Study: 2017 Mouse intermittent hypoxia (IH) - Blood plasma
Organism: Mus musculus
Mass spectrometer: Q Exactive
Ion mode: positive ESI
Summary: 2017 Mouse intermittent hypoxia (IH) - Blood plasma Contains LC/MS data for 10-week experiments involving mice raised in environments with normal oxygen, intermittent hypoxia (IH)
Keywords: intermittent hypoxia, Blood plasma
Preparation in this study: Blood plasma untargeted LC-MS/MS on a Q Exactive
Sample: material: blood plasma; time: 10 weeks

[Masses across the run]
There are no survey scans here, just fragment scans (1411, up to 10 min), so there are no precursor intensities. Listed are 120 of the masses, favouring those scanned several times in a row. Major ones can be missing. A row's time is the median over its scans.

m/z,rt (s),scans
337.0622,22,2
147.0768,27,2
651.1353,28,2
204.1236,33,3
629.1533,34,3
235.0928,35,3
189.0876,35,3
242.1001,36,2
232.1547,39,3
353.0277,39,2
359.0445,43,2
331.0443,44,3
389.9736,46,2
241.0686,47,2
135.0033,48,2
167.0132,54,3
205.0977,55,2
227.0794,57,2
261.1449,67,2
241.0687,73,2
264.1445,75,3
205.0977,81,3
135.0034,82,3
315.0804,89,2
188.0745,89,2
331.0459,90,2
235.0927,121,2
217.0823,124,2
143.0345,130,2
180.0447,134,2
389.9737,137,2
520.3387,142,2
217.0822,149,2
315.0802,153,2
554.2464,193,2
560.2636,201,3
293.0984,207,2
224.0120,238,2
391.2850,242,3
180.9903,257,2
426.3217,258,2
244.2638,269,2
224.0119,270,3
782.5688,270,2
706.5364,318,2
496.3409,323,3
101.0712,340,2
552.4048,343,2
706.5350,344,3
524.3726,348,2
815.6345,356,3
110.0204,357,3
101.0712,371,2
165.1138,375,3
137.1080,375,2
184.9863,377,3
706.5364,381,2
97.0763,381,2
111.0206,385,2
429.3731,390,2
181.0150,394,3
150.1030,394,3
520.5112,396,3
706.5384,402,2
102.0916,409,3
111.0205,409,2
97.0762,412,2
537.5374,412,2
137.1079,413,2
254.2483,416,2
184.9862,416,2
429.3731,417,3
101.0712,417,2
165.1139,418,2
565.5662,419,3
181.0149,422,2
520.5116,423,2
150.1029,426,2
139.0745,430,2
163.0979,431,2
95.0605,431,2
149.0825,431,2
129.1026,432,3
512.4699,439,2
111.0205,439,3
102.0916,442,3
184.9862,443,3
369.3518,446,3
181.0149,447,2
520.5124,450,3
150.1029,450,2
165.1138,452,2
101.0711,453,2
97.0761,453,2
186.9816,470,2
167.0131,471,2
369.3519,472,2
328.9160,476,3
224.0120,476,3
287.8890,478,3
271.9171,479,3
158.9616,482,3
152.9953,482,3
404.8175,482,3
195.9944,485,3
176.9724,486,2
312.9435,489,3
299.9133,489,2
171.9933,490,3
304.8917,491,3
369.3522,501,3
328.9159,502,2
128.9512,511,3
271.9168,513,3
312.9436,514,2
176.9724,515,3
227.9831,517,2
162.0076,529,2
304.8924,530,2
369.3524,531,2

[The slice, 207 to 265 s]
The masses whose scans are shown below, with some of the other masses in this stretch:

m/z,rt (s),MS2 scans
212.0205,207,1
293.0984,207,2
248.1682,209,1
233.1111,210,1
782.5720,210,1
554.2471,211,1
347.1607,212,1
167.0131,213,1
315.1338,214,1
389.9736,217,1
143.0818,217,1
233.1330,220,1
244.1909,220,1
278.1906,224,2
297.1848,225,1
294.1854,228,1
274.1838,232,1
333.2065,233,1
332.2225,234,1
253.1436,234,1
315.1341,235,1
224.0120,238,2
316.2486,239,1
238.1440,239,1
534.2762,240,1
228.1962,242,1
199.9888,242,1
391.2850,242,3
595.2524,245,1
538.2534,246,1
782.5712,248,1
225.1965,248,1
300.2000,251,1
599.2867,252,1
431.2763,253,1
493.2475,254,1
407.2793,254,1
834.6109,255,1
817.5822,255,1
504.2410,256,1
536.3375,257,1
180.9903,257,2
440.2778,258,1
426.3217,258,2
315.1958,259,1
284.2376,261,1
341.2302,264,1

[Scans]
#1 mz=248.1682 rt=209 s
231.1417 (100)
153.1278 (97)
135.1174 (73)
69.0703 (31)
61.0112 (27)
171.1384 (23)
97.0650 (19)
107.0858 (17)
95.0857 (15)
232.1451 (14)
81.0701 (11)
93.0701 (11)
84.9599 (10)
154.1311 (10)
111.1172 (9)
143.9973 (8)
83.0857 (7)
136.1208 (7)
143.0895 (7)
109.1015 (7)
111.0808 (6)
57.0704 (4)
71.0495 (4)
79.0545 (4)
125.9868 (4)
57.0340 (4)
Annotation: Composition C12H26NO2S+; not identified further.
Annotated peaks:
231.1417 = C12H23O2S+ (NH3 lost)
171.1384 = C10H19O2+ (C2H7NS lost)
153.1278 = C10H17O+
143.0895 = C8H15S+ (C4H11NO2 lost)
135.1174 = C10H15+
111.1172 = C8H15+ (C4H11NO2S lost)
111.0808 = C7H11O+
109.1015 = C8H13+
107.0858 = C8H11+
97.0650 = C6H9O+
95.0857 = C7H11+
93.0701 = C7H9+
83.0857 = C6H11+ (C6H15NO2S lost)
81.0701 = C6H9+
69.0703 = C5H9+ (C7H17NO2S lost)
61.0112 = C2H5S+ (C10H21NO2 lost)

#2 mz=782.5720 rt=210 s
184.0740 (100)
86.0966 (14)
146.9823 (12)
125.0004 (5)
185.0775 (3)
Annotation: Composition C42H82NNaO8P+; not identified further. Class: Glycerophospholipids.
Annotated peaks:
146.9823 = C2H5NaO4P+
86.0966 = C5H12N+

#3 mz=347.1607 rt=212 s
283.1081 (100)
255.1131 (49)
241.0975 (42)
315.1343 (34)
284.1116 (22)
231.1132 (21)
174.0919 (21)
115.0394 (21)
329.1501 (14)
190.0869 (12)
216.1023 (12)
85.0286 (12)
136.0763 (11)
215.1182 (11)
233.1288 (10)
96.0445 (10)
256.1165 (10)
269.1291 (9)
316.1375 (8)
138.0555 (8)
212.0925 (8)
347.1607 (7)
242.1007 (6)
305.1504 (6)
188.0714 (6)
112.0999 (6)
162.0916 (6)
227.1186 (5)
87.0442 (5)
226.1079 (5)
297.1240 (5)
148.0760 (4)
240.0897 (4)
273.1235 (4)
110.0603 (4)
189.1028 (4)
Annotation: Ion C18H23N2O5+, likely [M+H]+ of C18H22N2O5; structure open.
Annotated peaks:
347.1607 = precursor
329.1501 = C18H21N2O4+ (H2O lost)
315.1343 = C17H19N2O4+ (CH4O lost)
305.1504 = C16H21N2O4+ (C2H2O lost)
297.1240 = C17H17N2O3+
283.1081 = C16H15N2O3+
273.1235 = C15H17N2O3+ (C3H6O2 lost)
269.1291 = C16H17N2O2+ (C2H6O3 lost)
255.1131 = C15H15N2O2+ (C3H8O3 lost)
241.0975 = C14H13N2O2+ (C4H10O3 lost)
233.1288 = C13H17N2O2+ (C5H6O3 lost)
231.1132 = C13H15N2O2+ (C5H8O3 lost)
227.1186 = C14H15N2O+ (C4H8O4 lost)
226.1079 = C11H16NO4+ (C7H7NO lost)
216.1023 = C13H14NO2+ (C5H9NO3 lost)
215.1182 = C13H15N2O+ (C5H8O4 lost)
212.0925 = C10H14NO4+ (C8H9NO lost)
190.0869 = C11H12NO2+ (C7H11NO3 lost)
188.0714 = C11H10NO2+ (C7H13NO3 lost)
174.0919 = C11H12NO+ (C7H11NO4 lost)
162.0916 = C10H12NO+ (C8H11NO4 lost)
148.0760 = C9H10NO+ (C9H13NO4 lost)
138.0555 = C7H8NO2+
136.0763 = C8H10NO+
115.0394 = C5H7O3+
96.0445 = C5H6NO+
87.0442 = C4H7O2+
85.0286 = C4H5O2+

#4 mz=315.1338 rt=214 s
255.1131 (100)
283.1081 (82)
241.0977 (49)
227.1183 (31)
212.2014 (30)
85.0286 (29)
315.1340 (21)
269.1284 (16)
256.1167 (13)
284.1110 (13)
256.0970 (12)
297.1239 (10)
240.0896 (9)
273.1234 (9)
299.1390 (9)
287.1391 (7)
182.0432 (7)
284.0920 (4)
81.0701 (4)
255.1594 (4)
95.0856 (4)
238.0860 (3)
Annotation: Ion C17H19N2O4+, likely [M+H]+ of C17H18N2O4; structure open.
Annotated peaks:
315.1340 = precursor
297.1239 = C17H17N2O3+ (H2O lost)
287.1391 = C16H19N2O3+ (CO lost)
284.0920 = C16H14NO4+ (CH5N lost)
283.1081 = C16H15N2O3+ (CH4O lost)
273.1234 = C15H17N2O3+ (C2H2O lost)
269.1284 = C16H17N2O2+ (CH2O2 lost)
256.0970 = C15H14NO3+ (C2H5NO lost)
255.1131 = C15H15N2O2+ (C2H4O2 lost)
241.0977 = C14H13N2O2+ (C3H6O2 lost)
227.1183 = C14H15N2O+ (C3H4O3 lost)
85.0286 = C4H5O2+
81.0701 = C6H9+

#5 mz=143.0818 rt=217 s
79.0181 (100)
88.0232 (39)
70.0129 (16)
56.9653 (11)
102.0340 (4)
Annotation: Best ion formula, uncertain: C6H11N2O2+. The call may need more than this one scan.
Annotated peaks:
79.0181 = C5H3O+
Candidates for C6H10N2O2 [M+H]+, with the chance of each:
N-(1-acetamidoethenyl)acetamide, C=C(NC(C)=O)NC(C)=O, p=10%
other, p=90%

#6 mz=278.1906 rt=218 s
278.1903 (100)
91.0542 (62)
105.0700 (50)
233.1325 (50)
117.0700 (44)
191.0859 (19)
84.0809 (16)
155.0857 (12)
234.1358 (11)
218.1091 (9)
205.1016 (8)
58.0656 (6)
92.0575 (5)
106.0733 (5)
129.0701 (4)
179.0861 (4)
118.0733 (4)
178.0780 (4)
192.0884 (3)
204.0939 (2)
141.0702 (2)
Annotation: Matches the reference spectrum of Amitriptyline. Formula C20H23N, ion [M+H]+, structure C1Cc2ccccc2C(=CCCN(C)C)c2ccccc21. Compound class: Dibenzocycloheptenes.
Annotated peaks:
278.1903 = precursor
233.1325 = C18H17+ (C2H7N lost)
218.1091 = C17H14+•
205.1016 = C16H13+ (C4H11N lost)
191.0859 = C15H11+ (C5H13N lost)
179.0861 = C14H11+ (C6H13N lost)
155.0857 = C12H11+ (C8H13N lost)
141.0702 = C11H9+ (C9H15N lost)
129.0701 = C10H9+ (C10H15N lost)
117.0700 = C9H9+ (C11H15N lost)
105.0700 = C8H9+ (C12H15N lost)
91.0542 = C7H7+ benzyl/tropylium
84.0809 = C5H10N+ (C15H14 lost)
58.0656 = C3H8N+ dimethyliminium

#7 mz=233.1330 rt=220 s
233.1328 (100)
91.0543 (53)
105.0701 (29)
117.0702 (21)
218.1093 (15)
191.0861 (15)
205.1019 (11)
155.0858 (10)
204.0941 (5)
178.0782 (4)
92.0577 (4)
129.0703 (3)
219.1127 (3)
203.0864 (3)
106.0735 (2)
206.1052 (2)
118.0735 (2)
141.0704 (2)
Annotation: Composition C18H17+; not identified further.
Annotated peaks:
233.1328 = precursor
218.1093 = C17H14+•
205.1019 = C16H13+ (C2H4 lost)
203.0864 = C16H11+ (C2H6 lost)
191.0861 = C15H11+ (C3H6 lost)
155.0858 = C12H11+ (C6H6 lost)
129.0703 = C10H9+ (C8H8 lost)
117.0702 = C9H9+ (C9H8 lost)
105.0701 = C8H9+ (C10H8 lost)
91.0543 = C7H7+ (C11H10 lost)

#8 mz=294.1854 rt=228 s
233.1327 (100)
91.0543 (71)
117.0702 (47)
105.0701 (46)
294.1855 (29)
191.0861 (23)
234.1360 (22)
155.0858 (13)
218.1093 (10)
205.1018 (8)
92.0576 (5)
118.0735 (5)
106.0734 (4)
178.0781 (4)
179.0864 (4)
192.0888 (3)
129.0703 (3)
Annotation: Composition C20H24NO+; not identified further. Class: Dibenzocycloheptenes.
Annotated peaks:
294.1855 = precursor
233.1327 = C18H17+ (C2H7NO lost)
205.1018 = C16H13+ (C4H11NO lost)
191.0861 = C15H11+ (C5H13NO lost)
155.0858 = C12H11+ (C8H13NO lost)
117.0702 = C9H9+ (C11H15NO lost)
105.0701 = C8H9+ (C12H15NO lost)
91.0543 = C7H7+

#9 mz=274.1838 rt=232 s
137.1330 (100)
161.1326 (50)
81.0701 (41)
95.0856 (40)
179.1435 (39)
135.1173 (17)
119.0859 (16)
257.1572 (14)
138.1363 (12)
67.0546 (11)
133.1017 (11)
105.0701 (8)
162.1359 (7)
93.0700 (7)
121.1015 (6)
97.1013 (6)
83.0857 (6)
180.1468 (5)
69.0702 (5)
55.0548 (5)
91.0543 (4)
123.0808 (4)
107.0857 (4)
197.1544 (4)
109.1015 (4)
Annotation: Composition C14H28NO2S+; not identified further.
Annotated peaks:
257.1572 = C14H25O2S+ (NH3 lost)
179.1435 = C12H19O+
161.1326 = C12H17+
137.1330 = C10H17+ (C4H11NO2S lost)
135.1173 = C10H15+
133.1017 = C10H13+
123.0808 = C8H11O+
121.1015 = C9H13+
119.0859 = C9H11+
105.0701 = C8H9+
97.1013 = C7H13+ (C7H15NO2S lost)
95.0856 = C7H11+ (C7H17NO2S lost)
93.0700 = C7H9+
91.0543 = C7H7+
83.0857 = C6H11+ (C8H17NO2S lost)
81.0701 = C6H9+ (C8H19NO2S lost)
69.0702 = C5H9+
67.0546 = C5H7+
55.0548 = C4H7+

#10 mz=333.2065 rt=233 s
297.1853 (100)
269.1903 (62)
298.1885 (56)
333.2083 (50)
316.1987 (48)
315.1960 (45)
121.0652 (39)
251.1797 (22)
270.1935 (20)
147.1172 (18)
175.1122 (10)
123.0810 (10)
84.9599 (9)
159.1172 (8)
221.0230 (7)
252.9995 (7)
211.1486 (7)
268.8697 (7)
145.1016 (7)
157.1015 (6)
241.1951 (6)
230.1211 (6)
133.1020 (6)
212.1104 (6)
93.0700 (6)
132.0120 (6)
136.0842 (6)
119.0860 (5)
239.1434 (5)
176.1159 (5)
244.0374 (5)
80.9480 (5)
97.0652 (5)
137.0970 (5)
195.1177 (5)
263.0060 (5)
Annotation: Ion C20H29O4+, likely [M+H]+ of C20H28O4; structure open.
Annotated peaks:
333.2083 = precursor
315.1960 = C20H27O3+ (H2O lost)
297.1853 = C20H25O2+ (2 H2O lost)
269.1903 = C19H25O+ (CH2O2 + H2O lost)
251.1797 = C19H23+
241.1951 = C18H25+ (C2H4O4 lost)
239.1434 = C17H19O+
211.1486 = C16H19+ (C4H10O4 lost)
175.1122 = C12H15O+ (C8H14O3 lost)
159.1172 = C12H15+ (C8H14O4 lost)
157.1015 = C12H13+ (C8H16O4 lost)
147.1172 = C11H15+ (C9H14O4 lost)
145.1016 = C11H13+ (C9H16O4 lost)
137.0970 = C9H13O+ (C11H16O3 lost)
133.1020 = C10H13+
123.0810 = C8H11O+
121.0652 = C8H9O+
119.0860 = C9H11+
97.0652 = C6H9O+
93.0700 = C7H9+

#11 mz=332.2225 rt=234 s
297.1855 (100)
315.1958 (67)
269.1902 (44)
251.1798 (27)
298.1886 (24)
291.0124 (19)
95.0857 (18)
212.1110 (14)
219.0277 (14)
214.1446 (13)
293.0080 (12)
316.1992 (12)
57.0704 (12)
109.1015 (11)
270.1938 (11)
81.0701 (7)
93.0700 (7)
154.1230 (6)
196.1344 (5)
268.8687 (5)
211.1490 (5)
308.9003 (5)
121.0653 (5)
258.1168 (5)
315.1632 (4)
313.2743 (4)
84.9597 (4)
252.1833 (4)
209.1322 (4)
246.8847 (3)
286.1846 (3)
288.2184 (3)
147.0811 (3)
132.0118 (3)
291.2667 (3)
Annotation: Ion C20H30NO3+, likely [M+NH4]+ of C20H26O3; structure open.
Annotated peaks:
315.1958 = C20H27O3+ (NH3 lost)
297.1855 = C20H25O2+ (H2O + NH3 lost)
269.1902 = C19H25O+ (CH5NO2 lost)
251.1798 = C19H23+
214.1446 = C11H20NO3+ (C9H10 lost)
211.1490 = C16H19+ (C4H11NO3 lost)
196.1344 = C11H18NO2+ (C9H12O lost)
154.1230 = C9H16NO+ (C11H14O2 lost)
121.0653 = C8H9O+
109.1015 = C8H13+
95.0857 = C7H11+
93.0700 = C7H9+
81.0701 = C6H9+
57.0704 = C4H9+

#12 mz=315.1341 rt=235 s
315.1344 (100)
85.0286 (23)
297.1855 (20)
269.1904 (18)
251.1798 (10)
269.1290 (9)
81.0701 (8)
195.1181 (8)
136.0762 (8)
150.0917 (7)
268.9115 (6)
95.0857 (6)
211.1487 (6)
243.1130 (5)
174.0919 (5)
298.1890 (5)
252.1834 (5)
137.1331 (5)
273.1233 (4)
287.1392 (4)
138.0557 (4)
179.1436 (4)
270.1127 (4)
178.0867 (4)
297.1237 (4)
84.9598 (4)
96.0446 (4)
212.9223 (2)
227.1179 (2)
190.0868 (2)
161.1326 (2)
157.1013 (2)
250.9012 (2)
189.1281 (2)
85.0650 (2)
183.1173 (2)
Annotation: Best ion formula, uncertain: C17H19N2O4+. The call may need more than this one scan.
Annotated peaks:
315.1344 = precursor
297.1237 = C17H17N2O3+ (H2O lost)
287.1392 = C16H19N2O3+ (CO lost)
273.1233 = C15H17N2O3+ (C2H2O lost)
270.1127 = C16H16NO3+ (CH3NO lost)
269.1290 = C16H17N2O2+ (CH2O2 lost)
243.1130 = C14H15N2O2+ (C3H4O2 lost)
227.1179 = C14H15N2O+ (C3H4O3 lost)
211.1487 = C16H19+ (CN2O4 lost)
195.1181 = C15H15+ (C2H4N2O4 lost)
190.0868 = C11H12NO2+ (C6H7NO2 lost)
189.1281 = C13H17O+ (C4H2N2O3 lost)
183.1173 = C14H15+ (C3H4N2O4 lost)
178.0867 = C10H12NO2+ (C7H7NO2 lost)
174.0919 = C11H12NO+ (C6H7NO3 lost)
157.1013 = C12H13+ (C5H6N2O4 lost)
150.0917 = C9H12NO+ (C8H7NO3 lost)
138.0557 = C7H8NO2+ (C10H11NO2 lost)
136.0762 = C8H10NO+ (C9H9NO3 lost)
96.0446 = C5H6NO+
95.0857 = C7H11+
85.0650 = C5H9O+
85.0286 = C4H5O2+
81.0701 = C6H9+

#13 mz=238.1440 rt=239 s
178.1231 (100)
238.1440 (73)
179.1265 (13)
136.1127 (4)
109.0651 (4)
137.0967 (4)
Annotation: Ion C13H20NO3+, likely [M+H]+ of C13H19NO3; structure open.
Annotated peaks:
238.1440 = precursor
178.1231 = C11H16NO+ (C2H4O2 lost)
136.1127 = C9H14N+ (C4H6O3 lost)
109.0651 = C7H9O+ (C6H11NO2 lost)

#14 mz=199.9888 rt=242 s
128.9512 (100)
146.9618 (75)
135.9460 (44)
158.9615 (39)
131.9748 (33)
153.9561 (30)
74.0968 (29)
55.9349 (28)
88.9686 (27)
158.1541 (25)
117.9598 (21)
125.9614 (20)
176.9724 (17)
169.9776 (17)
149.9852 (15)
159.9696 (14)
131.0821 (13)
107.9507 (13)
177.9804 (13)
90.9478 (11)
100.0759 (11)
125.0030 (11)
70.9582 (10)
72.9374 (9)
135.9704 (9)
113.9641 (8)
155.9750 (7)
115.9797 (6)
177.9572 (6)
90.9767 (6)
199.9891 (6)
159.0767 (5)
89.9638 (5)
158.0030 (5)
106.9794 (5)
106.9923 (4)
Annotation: Likely inorganic or metal-containing ion.

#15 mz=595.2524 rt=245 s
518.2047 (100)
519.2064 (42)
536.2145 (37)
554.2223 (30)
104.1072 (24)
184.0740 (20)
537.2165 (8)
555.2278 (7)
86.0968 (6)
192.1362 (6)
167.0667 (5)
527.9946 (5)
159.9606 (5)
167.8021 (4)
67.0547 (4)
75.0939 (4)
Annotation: Low-mass fragments fit 104.1072 C5H14NO+, 86.0968 C5H12N+. Often a marker: 104.1072 (choline); isomers are possible. No formula scored well. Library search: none.

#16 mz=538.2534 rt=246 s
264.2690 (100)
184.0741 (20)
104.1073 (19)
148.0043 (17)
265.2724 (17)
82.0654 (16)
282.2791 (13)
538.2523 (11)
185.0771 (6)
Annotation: Low-mass fragments fit 104.1073 C5H14NO+, 82.0654 C5H8N+. Often a marker: 104.1073 (choline); isomers are possible. No formula scored well. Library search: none.

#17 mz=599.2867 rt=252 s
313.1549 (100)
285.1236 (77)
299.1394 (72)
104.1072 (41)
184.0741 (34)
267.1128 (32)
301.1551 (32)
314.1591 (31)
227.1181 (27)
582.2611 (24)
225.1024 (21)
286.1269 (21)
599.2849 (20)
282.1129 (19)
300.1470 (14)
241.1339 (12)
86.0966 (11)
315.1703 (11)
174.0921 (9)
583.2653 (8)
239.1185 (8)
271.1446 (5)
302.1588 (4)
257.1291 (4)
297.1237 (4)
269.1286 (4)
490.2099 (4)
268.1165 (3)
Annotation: Precursor loses NH3 to 582.2611. Low-mass fragments fit 104.1072 C5H14NO+, 86.0966 C5H12N+. Often a marker: 104.1072 (choline); isomers are possible. Formula candidates: C34H39N4O6+ 0.29. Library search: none.

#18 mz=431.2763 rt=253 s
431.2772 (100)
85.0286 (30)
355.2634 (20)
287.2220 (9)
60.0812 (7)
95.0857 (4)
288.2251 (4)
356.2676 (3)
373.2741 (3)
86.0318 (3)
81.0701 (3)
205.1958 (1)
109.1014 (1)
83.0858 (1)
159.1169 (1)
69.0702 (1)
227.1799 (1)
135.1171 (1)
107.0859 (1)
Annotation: Likely cholic acid, CC(CCC(=O)O)C1CCC2C3C(O)CC4CC(O)CCC4(C)C3CC(O)C12C or a close isomer (C24H40O5, [M+Na]+). Class: Steroids and steroid derivatives. This ion alone may not settle the call.
Annotated peaks:
431.2772 = precursor
287.2220 = C16H31O4+ (C8H9NaO lost)
205.1958 = C15H25+
159.1169 = C12H15+
109.1014 = C8H13+
95.0857 = C7H11+
85.0286 = C4H5O2+
83.0858 = C6H11+
81.0701 = C6H9+

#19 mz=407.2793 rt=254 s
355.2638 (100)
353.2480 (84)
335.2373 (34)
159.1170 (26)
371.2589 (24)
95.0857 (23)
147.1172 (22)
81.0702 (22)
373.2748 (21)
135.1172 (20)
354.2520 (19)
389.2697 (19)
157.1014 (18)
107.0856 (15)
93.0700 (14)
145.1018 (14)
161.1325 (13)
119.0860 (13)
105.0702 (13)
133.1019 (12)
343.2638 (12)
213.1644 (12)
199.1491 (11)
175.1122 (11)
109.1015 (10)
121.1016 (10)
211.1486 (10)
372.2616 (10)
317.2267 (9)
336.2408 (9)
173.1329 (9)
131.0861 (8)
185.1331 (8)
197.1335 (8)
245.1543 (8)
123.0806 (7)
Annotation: Composition C24H39O5+; not identified further. Class: Steroids and steroid derivatives.
Annotated peaks:
389.2697 = C24H37O4+ (H2O lost)
371.2589 = C24H35O3+ (2 H2O lost)
353.2480 = C24H33O2+ (3 H2O lost)
343.2638 = C23H35O2+ (CH2O2 + H2O lost)
335.2373 = C24H31O+
317.2267 = C24H29+
245.1543 = C16H21O2+ (C8H18O3 lost)
213.1644 = C16H21+ (C8H18O5 lost)
211.1486 = C16H19+
199.1491 = C15H19+
197.1335 = C15H17+
185.1331 = C14H17+
175.1122 = C12H15O+
173.1329 = C13H17+
161.1325 = C12H17+
159.1170 = C12H15+
157.1014 = C12H13+
147.1172 = C11H15+
145.1018 = C11H13+
135.1172 = C10H15+
133.1019 = C10H13+
131.0861 = C10H11+
123.0806 = C8H11O+
121.1016 = C9H13+
119.0860 = C9H11+
109.1015 = C8H13+
107.0856 = C8H11+
105.0702 = C8H9+
95.0857 = C7H11+
93.0700 = C7H9+
81.0702 = C6H9+

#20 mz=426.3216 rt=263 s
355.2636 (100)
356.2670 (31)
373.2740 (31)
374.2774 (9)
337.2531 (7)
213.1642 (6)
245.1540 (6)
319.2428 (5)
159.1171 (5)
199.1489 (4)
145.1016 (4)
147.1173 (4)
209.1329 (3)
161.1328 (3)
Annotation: Appears at about the same time as scan 18, and the two masses fit one molecule, C24H40O5, as [M+Na]+ there and [M+NH4]+ here. Putatively cholic acid (C24H40O5, [M+NH4]+): CC(CCC(=O)O)C1CCC2C3C(O)CC4CC(O)CCC4(C)C3CC(O)C12C. Compound class: Lipids and lipid-like molecules > Steroids and steroid derivatives.
Annotated peaks:
373.2740 = C24H37O3+ (2 H2O + NH3 lost)
355.2636 = C24H35O2+
337.2531 = C24H33O+
213.1642 = C16H21+
209.1329 = C16H17+
199.1489 = C15H19+
161.1328 = C12H17+
159.1171 = C12H15+
147.1173 = C11H15+
145.1016 = C11H13+

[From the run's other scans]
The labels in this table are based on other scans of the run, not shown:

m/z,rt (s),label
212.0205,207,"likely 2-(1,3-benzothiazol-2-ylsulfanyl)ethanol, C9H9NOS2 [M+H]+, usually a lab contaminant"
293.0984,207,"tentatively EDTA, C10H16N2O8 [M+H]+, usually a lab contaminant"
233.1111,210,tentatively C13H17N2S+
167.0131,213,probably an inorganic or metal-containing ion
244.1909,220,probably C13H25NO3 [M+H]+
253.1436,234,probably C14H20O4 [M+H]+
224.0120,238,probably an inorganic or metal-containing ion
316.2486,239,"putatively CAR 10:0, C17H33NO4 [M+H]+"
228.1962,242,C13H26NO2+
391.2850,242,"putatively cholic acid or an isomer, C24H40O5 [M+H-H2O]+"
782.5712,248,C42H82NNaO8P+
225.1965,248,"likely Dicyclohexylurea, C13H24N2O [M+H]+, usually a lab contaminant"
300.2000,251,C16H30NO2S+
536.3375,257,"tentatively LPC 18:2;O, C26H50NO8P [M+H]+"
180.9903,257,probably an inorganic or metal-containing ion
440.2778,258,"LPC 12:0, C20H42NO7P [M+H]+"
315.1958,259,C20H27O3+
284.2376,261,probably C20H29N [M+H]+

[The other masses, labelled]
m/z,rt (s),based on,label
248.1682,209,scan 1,C12H26NO2S+
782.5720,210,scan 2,C42H82NNaO8P+
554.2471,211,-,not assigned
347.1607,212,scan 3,probably C18H22N2O5 [M+H]+
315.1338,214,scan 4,probably C17H18N2O4 [M+H]+
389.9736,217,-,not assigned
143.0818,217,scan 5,tentatively C6H11N2O2+
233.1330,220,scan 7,C18H17+
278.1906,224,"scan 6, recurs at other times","putatively Amitriptyline, C20H23N [M+H]+ (perhaps background, or a peak's tail)"
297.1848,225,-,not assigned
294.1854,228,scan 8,C20H24NO+
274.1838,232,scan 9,C14H28NO2S+
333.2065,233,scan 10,probably C20H28O4 [M+H]+
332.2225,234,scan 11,probably C20H26O3 [M+NH4]+
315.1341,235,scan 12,tentatively C17H19N2O4+
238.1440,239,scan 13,probably C13H19NO3 [M+H]+
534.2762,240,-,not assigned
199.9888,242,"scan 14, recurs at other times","probably an inorganic or metal-containing ion (perhaps background, or a peak's tail)"
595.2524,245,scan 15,not assigned
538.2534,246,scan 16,not assigned
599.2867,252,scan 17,not assigned
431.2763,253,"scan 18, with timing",probably [M+Na]+ of the molecule that gives 426.3217 (putatively cholic acid)
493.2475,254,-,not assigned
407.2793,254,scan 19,C24H39O5+
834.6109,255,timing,probably [2M+NH4]+ of the molecule that gives 426.3217 (putatively cholic acid)
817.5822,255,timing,probably [2M+H]+ of the molecule that gives 426.3217 (putatively cholic acid)
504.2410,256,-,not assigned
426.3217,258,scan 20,"putatively cholic acid, C24H40O5 [M+NH4]+"
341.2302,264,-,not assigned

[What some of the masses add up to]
- At 258 s, 4 masses probably come from one molecule, putatively cholic acid (C24H40O5): 426.3217 [M+NH4]+, 431.2763 [M+Na]+, 817.5822 [2M+H]+ and 834.6109 [2M+NH4]+.